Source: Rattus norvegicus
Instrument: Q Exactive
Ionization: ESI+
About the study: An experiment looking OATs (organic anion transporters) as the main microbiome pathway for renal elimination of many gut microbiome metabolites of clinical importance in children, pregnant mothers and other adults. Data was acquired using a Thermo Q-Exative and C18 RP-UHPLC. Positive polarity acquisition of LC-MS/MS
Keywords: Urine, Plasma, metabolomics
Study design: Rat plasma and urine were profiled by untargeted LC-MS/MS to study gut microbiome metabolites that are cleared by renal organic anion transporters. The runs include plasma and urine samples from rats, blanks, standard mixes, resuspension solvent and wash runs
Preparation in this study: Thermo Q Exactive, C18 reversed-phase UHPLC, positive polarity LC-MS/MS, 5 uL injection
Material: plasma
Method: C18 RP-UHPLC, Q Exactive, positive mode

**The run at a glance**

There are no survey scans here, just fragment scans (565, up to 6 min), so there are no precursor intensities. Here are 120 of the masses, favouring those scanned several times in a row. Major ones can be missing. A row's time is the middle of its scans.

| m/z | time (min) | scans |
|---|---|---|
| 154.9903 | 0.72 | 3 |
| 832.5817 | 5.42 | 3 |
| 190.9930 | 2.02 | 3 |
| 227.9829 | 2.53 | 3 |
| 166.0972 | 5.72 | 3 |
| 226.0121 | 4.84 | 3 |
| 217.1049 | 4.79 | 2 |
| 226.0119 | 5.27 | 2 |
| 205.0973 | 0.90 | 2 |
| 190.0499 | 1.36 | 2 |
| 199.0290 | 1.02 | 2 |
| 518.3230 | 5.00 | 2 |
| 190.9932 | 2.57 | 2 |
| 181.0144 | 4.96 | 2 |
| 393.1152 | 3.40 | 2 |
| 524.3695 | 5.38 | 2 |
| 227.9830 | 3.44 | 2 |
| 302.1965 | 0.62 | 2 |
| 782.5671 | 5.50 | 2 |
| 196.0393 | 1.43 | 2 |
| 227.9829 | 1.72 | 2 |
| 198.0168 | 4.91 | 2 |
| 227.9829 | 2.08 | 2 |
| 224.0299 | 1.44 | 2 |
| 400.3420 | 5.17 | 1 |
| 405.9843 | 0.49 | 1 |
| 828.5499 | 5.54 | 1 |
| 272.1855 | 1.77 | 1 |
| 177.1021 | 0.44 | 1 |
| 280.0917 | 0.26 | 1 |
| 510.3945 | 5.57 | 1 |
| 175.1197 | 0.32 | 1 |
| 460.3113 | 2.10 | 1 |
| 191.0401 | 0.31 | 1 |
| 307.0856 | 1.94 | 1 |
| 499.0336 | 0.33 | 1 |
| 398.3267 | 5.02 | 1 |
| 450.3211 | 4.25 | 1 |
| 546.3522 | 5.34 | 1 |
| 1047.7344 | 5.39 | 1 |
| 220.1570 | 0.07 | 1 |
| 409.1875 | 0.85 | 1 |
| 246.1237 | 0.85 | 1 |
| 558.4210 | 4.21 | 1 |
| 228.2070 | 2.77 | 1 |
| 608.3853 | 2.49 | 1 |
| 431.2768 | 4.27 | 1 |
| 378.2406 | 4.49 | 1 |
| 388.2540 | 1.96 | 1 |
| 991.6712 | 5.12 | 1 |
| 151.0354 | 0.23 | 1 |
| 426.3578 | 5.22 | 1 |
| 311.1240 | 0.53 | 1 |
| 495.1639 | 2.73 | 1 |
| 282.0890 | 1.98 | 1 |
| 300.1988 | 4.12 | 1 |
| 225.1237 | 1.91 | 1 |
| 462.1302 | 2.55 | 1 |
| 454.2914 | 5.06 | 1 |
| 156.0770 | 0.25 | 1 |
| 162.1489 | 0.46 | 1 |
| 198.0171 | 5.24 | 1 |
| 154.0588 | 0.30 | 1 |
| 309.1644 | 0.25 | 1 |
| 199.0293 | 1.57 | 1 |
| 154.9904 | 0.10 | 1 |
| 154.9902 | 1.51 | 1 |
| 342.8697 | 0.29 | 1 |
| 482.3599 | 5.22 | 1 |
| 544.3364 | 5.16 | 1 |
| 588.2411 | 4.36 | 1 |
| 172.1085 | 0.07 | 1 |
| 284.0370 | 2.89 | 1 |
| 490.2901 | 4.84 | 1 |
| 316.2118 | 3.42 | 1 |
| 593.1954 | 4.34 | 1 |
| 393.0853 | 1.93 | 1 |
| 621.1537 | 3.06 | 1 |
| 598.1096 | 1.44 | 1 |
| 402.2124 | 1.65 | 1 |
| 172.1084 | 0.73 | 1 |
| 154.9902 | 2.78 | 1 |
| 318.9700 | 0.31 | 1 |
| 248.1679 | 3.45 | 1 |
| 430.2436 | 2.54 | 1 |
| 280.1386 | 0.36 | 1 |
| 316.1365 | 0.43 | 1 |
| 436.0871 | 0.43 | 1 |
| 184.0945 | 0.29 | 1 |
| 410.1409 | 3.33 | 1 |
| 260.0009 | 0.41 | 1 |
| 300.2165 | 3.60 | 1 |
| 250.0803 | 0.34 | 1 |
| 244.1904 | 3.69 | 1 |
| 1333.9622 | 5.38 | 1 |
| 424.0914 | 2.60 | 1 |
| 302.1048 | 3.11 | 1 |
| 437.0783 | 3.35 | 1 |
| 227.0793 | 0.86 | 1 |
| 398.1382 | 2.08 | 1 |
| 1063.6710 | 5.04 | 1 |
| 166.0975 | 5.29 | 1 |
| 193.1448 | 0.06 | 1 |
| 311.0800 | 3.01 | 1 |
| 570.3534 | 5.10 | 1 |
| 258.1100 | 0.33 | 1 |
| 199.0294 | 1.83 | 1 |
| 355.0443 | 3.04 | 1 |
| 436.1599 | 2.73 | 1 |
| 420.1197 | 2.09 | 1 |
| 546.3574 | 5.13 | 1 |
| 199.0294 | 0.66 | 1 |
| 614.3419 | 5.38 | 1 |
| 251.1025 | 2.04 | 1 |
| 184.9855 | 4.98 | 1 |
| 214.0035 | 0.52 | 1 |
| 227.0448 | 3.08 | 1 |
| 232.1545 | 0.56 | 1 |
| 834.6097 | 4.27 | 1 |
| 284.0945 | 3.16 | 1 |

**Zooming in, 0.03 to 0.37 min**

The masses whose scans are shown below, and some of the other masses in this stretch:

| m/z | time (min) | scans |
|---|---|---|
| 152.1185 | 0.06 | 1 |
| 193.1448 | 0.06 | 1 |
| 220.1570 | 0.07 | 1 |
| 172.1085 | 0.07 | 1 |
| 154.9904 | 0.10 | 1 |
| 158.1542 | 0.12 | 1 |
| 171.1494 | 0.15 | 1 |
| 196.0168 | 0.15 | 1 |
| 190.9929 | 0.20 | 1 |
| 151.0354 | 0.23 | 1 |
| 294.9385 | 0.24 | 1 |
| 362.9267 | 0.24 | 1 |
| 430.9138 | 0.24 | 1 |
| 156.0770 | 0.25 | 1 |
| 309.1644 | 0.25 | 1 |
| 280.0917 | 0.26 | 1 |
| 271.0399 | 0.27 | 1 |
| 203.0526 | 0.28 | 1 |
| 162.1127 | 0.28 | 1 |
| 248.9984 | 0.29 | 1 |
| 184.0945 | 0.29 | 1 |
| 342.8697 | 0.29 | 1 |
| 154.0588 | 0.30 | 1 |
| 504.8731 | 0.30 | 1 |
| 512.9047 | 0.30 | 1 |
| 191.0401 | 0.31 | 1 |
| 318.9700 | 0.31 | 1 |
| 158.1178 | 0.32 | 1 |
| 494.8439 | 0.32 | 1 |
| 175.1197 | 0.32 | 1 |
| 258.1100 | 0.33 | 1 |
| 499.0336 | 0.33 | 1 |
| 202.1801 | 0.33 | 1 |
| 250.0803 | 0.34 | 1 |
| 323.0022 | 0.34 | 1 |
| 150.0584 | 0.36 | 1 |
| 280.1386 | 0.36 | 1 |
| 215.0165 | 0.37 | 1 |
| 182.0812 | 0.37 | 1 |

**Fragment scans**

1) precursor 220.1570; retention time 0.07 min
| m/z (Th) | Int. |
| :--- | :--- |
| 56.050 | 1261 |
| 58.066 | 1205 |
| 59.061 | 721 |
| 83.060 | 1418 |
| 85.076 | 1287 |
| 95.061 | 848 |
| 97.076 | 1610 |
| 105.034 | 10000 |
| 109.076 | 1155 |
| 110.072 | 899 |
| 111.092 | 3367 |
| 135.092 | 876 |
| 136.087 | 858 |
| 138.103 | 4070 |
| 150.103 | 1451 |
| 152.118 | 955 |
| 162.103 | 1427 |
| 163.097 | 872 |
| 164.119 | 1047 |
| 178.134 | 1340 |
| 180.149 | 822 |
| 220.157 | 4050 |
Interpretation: Fragments with one fitting formula: 162.103 C9H12N3+, 150.103 C8H12N3+, 111.092 C6H11N2+, 97.076 C5H9N2+, 83.060 C4H7N2+. No formula scored well. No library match.

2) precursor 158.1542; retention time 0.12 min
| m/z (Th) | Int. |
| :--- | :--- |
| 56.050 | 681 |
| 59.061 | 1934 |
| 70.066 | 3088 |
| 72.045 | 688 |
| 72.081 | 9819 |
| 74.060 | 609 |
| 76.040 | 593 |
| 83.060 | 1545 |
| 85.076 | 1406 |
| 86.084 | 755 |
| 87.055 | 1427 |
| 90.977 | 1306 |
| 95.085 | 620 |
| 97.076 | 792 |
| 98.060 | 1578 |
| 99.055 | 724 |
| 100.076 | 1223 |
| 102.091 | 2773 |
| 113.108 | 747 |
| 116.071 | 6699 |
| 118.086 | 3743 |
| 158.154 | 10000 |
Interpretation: Precursor loses C4H8 to 102.091. Likely formula C9H19NO ([M+H]+, ion C9H20NO+).

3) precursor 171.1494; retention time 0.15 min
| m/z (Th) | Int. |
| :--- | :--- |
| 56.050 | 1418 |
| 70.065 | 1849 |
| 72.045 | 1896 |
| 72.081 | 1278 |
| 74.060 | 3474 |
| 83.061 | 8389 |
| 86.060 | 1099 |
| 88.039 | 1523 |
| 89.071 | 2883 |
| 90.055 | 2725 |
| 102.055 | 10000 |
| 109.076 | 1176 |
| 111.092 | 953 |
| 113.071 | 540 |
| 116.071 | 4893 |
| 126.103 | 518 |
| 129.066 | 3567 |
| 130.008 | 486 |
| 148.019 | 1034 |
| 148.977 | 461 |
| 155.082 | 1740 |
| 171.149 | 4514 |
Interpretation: The ion is C9H19N2O+. This scan alone may not settle the call.

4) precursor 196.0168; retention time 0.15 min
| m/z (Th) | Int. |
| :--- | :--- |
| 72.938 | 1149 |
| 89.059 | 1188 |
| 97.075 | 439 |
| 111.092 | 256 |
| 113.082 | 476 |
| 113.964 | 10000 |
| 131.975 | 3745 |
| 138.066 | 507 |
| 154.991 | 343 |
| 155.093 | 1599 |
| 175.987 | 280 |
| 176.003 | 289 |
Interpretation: Probably not a sample metabolite as such: iron adduct ion, FeC6H10N3O+. Estimated probability 0.50.

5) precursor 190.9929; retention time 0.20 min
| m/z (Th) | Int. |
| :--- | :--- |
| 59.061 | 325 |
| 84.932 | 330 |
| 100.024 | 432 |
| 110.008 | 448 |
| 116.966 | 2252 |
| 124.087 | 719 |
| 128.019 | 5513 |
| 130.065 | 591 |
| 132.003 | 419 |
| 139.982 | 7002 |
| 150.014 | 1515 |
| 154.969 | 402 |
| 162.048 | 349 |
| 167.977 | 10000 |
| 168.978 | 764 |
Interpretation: Likely inorganic or metal-containing ion. Estimated probability 0.80.

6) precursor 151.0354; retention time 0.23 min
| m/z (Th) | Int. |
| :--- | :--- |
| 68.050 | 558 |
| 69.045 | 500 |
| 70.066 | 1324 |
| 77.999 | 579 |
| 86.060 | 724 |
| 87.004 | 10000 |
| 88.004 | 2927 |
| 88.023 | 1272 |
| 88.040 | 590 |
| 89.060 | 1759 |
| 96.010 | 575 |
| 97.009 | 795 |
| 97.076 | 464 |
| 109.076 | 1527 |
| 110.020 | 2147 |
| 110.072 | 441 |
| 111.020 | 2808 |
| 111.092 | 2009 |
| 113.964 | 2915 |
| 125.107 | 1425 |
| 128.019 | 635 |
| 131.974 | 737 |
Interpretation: Probably not a sample metabolite as such: magnesium adduct ion, MgC5H7N2O2+. This scan alone may not settle the call. Estimated probability 0.77.

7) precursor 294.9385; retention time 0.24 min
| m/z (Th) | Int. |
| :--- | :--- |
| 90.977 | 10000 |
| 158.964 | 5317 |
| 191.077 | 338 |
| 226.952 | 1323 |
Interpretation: Likely salt cluster ion. Estimated probability 0.80.

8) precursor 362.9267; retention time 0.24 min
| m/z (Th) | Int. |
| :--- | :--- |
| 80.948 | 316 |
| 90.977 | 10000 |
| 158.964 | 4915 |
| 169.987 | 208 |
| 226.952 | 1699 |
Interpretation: Likely salt cluster ion. Estimated probability 0.80.

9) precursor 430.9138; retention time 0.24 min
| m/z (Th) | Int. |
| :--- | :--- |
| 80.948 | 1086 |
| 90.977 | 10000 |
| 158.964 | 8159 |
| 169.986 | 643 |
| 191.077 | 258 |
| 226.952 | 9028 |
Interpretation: Likely salt cluster ion. Estimated probability 0.84.

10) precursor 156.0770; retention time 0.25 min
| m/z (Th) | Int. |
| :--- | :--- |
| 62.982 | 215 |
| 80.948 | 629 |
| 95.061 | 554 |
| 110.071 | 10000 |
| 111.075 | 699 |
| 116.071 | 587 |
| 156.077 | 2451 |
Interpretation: Precursor loses CH2O2 to 110.071. Likely histidine, NC(Cc1c[nH]cn1)C(=O)O (C6H9N3O2, [M+H]+). Estimated probability 0.89. Class: Carboxylic acids and derivatives.
Ranked candidates for C6H9N3O2 [M+H]+:
histidine, NC(Cc1c[nH]cn1)C(=O)O, p=0.89
none of these, p=0.11

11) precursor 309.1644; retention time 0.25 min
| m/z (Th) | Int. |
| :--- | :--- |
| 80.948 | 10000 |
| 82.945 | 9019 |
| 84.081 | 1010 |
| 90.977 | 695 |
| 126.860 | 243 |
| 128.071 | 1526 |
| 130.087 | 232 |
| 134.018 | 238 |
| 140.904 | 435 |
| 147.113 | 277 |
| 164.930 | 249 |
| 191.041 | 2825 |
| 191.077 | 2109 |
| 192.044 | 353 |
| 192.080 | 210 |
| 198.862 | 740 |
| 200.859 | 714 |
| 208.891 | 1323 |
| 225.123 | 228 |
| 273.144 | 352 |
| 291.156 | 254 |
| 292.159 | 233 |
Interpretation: Fragments with one fitting formula: 128.071 C6H10NO2+, 84.081 C5H10N+. No formula scored well. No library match.

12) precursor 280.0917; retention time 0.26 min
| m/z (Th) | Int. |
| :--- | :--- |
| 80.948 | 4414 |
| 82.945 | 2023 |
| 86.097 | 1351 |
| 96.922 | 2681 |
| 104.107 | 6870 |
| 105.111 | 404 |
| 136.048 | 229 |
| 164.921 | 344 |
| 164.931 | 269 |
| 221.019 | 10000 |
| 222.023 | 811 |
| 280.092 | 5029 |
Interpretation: Precursor loses C3H9N to 221.019. Tentatively Glycero-3-phosphocholine, C[N+](C)(C)CCOP(=O)([O-])OCC(O)CO (C8H20NO6P, [M+Na]+). Estimated probability 0.65. Class: Glycerophospholipids. This scan alone may not settle the call.
Ranked candidates for C8H20NO6P [M+Na]+:
Glycero-3-phosphocholine, C[N+](C)(C)CCOP(=O)([O-])OCC(O)CO, p=0.65
beta-glycerylphosphocholine, C[N+](C)(C)CCOP(=O)([O-])OC(CO)CO, p=0.05
none of these, p=0.30

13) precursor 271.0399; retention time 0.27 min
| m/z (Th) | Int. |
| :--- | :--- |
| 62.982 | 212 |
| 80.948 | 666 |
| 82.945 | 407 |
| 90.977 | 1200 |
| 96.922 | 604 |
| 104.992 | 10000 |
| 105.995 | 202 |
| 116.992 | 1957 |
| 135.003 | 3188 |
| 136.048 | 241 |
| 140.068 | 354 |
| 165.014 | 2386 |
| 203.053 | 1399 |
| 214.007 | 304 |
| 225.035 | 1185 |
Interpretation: Precursor loses CH2O2 to 225.035, C6H12O6 to 90.977. Tentative formulas, best first: C8H16O6PS+ 0.09. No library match.

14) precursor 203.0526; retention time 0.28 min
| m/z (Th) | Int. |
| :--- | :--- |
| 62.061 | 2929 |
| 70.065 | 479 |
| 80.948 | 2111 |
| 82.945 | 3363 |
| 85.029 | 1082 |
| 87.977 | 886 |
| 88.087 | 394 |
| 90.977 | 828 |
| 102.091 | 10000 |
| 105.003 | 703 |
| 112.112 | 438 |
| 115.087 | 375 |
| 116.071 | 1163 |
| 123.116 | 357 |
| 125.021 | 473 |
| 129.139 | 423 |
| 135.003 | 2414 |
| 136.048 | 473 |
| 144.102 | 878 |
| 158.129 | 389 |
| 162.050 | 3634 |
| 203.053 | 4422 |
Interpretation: Fragments: 125.021 C4H6NaO3+, 85.029 C4H5O2+. Likely formula C6H12O6 ([M+Na]+, ion C6H12NaO6+).

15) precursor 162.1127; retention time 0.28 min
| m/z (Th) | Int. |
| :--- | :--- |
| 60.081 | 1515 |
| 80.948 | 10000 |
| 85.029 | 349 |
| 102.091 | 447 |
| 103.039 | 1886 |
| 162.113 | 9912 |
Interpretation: Precursor loses C3H9N to 103.039. Assigned product ions: 103.039 C4H7O3+, 102.091 C5H12NO+, 60.081 C3H10N+. The ion is C7H16NO3+.

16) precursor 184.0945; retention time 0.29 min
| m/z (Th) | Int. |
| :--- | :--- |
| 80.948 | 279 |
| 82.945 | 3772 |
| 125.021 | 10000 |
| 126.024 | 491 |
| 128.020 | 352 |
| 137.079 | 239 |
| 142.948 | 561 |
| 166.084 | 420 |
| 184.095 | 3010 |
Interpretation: Precursor loses C3H9N to 125.021. Fragment formulas: 166.084 C7H13NNaO2+, 125.021 C4H6NaO3+. [M+Na]+ of C7H15NO3; probably Carnitine, C[N+](C)(C)CC(O)CC(=O)O or a near isomer. Estimated probability 0.73.
Ranked candidates:
Carnitine, C[N+](C)(C)CC(O)CC(=O)O as [M+Na]+, p=0.50
C[N+](C)(C)C(CO)CC(=O)[O-] as [M+Na]+ (in silico), p=0.04
homoserine betaine, C[N+](C)(C)C(CCO)C(=O)[O-] as [M+Na]+, p=0.04
none of these, p=0.42

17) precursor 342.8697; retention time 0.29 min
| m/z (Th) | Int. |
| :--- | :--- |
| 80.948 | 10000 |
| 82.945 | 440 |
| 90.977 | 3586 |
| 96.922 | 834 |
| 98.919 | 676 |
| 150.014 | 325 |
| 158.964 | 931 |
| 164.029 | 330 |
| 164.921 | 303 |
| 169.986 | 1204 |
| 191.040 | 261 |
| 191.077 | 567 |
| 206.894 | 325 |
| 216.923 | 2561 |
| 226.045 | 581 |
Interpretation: Likely inorganic or metal-containing ion. Estimated probability 0.80.

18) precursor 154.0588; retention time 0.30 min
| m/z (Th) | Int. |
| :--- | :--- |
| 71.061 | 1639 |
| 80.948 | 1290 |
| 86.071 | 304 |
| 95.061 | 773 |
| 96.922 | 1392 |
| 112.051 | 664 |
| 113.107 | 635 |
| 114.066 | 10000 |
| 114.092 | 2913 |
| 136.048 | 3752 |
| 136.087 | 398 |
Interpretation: Precursor loses H2O to 136.048. Best ion formula, uncertain: C4H9N3NaO2+. The call may need more than this one scan. Estimated probability 0.80.
Ranked candidates for C4H9N3O2 [M+Na]+:
Creatine, CN(CC(=O)O)C(=N)N, p=0.16
2-carbamimidamidopropanoic acid, CC(NC(=N)N)C(=O)O, p=0.04
none of these, p=0.80

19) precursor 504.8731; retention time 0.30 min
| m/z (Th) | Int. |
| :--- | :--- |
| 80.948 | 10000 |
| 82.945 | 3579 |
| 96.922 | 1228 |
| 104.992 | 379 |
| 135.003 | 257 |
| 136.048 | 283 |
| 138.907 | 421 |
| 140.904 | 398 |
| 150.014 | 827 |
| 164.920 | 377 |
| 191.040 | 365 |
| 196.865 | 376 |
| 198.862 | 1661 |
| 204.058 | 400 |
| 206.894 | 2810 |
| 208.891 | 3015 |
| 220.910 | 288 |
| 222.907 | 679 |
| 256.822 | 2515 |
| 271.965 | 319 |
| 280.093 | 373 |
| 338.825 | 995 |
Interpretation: Likely inorganic or metal-containing ion. Estimated probability 0.80.

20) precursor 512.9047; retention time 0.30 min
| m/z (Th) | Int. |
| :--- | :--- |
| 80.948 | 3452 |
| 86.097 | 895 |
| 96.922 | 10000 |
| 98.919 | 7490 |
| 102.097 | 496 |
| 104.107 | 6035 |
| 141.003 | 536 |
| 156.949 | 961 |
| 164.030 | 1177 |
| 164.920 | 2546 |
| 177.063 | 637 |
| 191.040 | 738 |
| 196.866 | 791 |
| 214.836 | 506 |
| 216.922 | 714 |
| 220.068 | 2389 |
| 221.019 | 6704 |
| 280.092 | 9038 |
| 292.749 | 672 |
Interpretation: Fragments with one fitting formula: 104.107 C5H14NO+, 86.097 C5H12N+. No formula scored well. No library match.

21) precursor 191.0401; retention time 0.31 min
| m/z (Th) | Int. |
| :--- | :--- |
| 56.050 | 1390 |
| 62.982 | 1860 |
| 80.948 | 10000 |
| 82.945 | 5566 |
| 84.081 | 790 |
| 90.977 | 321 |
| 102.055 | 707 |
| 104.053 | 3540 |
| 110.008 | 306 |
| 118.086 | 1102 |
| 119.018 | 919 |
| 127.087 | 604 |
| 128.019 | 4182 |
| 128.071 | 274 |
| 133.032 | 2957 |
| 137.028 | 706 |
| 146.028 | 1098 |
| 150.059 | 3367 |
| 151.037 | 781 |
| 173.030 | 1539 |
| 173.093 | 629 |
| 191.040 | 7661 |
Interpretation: Precursor loses H2O to 173.030. No formula scored well. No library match.

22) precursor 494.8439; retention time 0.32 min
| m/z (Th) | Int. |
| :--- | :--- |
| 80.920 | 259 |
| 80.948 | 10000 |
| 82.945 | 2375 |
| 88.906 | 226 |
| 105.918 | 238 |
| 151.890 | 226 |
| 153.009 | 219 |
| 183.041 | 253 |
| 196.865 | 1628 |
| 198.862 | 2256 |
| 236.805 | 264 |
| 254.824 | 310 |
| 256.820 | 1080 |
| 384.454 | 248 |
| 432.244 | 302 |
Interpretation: Likely inorganic or metal-containing ion. Estimated probability 0.80.

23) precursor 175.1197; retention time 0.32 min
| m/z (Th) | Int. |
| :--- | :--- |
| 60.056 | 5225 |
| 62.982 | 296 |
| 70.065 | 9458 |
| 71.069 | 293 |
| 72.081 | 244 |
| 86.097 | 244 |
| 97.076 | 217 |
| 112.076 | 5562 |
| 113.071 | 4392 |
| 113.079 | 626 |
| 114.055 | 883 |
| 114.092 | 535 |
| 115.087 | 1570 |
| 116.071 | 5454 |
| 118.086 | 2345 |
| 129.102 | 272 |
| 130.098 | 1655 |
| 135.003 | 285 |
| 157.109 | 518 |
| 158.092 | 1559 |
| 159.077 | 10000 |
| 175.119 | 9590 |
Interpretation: Precursor loses NH3 to 158.092, CH3NO to 130.098. C6H14N4O2, seen as [M+H]+; assigned to Arginine, NC(N)=NCCCC(N)C(=O)O. Estimated probability 0.91.
Ranked candidates for C6H14N4O2 [M+H]+:
Arginine, NC(N)=NCCCC(N)C(=O)O, p=0.91
none of these, p=0.09

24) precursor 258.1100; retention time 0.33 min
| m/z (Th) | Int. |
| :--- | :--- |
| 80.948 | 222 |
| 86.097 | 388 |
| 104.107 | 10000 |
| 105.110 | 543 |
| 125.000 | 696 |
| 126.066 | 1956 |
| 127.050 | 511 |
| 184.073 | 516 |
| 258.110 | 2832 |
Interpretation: Comes out with scan 12, and the two masses fit one molecule, C8H20NO6P, as [M+Na]+ there and [M+H]+ here. Assigned product ions: 184.073 C5H15NO4P+, 125.000 C2H6O4P+, 104.107 C5H14NO+, 86.097 C5H12N+. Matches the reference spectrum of Glycero-3-phosphocholine. Formula C8H20NO6P, ion [M+H]+, structure C[N+](C)(C)CCOP(=O)([O-])OCC(O)CO.

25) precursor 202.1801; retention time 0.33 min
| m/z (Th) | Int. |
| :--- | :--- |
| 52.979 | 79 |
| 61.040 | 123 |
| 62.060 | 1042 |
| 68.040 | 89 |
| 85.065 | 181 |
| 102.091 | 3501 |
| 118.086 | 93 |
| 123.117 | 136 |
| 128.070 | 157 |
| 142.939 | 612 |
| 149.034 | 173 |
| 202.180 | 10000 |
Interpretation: Fragment formulas: 102.091 C5H12NO+, 85.065 C5H9O+, 62.060 C2H8NO+. Likely 4-Hydroxy-1-(2-hydroxyethyl)-2,2,6,6-tetramethylpiperidine, CC1(C)CC(O)CC(C)(C)N1CCO (C11H23NO2, [M+H]+). Estimated probability 0.77.
Ranked candidates for C11H23NO2 [M+H]+:
4-Hydroxy-1-(2-hydroxyethyl)-2,2,6,6-tetramethylpiperidine, CC1(C)CC(O)CC(C)(C)N1CCO, p=0.77
1-(2-hydroxyethyl)-2,2,5,6-tetramethylpiperidin-4-ol, CC1C(O)CC(C)(C)N(CCO)C1C, p=0.04
1-(2-hydroxyethyl)-2,2,5,5-tetramethylpiperidin-4-ol, CC1(C)CN(CCO)C(C)(C)CC1O, p=0.04
none of these, p=0.15

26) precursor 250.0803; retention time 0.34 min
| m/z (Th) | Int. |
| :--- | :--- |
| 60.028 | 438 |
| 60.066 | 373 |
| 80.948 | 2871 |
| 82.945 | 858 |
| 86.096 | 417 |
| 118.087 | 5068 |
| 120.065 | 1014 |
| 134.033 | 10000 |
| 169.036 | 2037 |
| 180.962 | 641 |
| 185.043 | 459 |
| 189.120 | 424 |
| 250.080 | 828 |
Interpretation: Fragments: 134.033 C4H5N3NaO+, 120.065 C4H10NO3+, 118.087 C5H12NO2+. [M+Na]+ of C9H13N3O4; a weak lead is Deoxycytidine, N=c1ccn(C2CC(O)C(CO)O2)c(O)n1 or something close to it. Estimated probability 0.53.
Ranked candidates for C9H13N3O4 [M+Na]+:
Deoxycytidine, N=c1ccn(C2CC(O)C(CO)O2)c(O)n1, p=0.47
CC1OC(n2ccc(N)nc2=O)C(O)C1O, p=0.06
Nc1ccn(CC2OCC(CO)O2)c(=O)n1, p=0.04
none of these, p=0.43

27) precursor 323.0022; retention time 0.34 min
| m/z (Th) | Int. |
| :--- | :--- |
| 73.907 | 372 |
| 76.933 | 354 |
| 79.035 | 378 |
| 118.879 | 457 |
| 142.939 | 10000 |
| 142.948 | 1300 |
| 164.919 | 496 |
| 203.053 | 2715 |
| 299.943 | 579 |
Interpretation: Likely inorganic or metal-containing ion. Estimated probability 0.65.

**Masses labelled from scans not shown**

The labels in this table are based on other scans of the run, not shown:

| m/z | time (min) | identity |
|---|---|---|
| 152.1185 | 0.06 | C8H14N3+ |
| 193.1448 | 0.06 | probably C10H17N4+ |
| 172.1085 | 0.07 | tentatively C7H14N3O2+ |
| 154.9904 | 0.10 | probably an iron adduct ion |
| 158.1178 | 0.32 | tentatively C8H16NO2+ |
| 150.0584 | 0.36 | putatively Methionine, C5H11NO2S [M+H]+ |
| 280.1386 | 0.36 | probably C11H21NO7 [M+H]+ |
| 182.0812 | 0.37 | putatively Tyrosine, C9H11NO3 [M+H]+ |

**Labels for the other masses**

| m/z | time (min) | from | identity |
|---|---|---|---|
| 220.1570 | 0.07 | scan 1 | no label |
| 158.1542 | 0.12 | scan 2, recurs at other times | probably C9H19NO [M+H]+ (perhaps background, or a peak's tail) |
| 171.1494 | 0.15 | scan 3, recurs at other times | probably C9H19N2O+ (perhaps background, or a peak's tail) |
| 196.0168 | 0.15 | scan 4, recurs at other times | probably an iron adduct ion (perhaps background, or a peak's tail) |
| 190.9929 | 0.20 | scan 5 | probably an inorganic or metal-containing ion |
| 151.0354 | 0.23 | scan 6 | probably a magnesium adduct ion |
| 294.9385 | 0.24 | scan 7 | probably a salt cluster ion |
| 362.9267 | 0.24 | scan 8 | probably a salt cluster ion |
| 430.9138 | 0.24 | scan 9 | probably a salt cluster ion |
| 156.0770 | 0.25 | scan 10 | likely histidine, C6H9N3O2 [M+H]+ |
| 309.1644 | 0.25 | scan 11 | no label |
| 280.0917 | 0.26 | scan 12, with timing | probably [M+Na]+ of the molecule that gives 258.1100 (putatively Glycero-3-phosphocholine) |
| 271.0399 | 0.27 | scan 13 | no label |
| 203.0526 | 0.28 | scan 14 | probably C6H12O6 [M+Na]+ |
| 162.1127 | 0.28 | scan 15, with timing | probably [M+H]+ of the molecule that gives 184.0945 (likely Carnitine or an isomer) |
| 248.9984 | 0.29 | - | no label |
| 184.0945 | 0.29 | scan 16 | likely Carnitine or an isomer, C7H15NO3 [M+Na]+ |
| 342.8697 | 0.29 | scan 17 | probably an inorganic or metal-containing ion |
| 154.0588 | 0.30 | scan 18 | tentatively C4H9N3NaO2+ |
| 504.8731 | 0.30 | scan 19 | probably an inorganic or metal-containing ion |
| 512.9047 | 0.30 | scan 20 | no label |
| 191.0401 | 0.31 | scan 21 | no label |
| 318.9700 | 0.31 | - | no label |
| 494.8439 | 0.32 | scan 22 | probably an inorganic or metal-containing ion |
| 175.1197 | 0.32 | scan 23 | Arginine, C6H14N4O2 [M+H]+ |
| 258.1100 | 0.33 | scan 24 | putatively Glycero-3-phosphocholine, C8H20NO6P [M+H]+ |
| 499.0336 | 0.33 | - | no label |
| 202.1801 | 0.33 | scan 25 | likely 4-Hydroxy-1-(2-hydroxyethyl)-2,2,6,6-tetramethylpiperidine, C11H23NO2 [M+H]+, usually a lab contaminant |
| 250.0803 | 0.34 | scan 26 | tentatively Deoxycytidine or an isomer, C9H13N3O4 [M+Na]+ |
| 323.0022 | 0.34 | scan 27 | probably an inorganic or metal-containing ion |
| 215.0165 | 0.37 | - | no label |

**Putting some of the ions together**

- At 0.29 min, 2 masses probably come from one molecule, likely Carnitine or an isomer (C7H15NO3): 184.0945 [M+Na]+ and 162.1127 [M+H]+.
- At 0.33 min, 2 masses probably come from one molecule, putatively Glycero-3-phosphocholine (C8H20NO6P): 258.1100 [M+H]+ and 280.0917 [M+Na]+.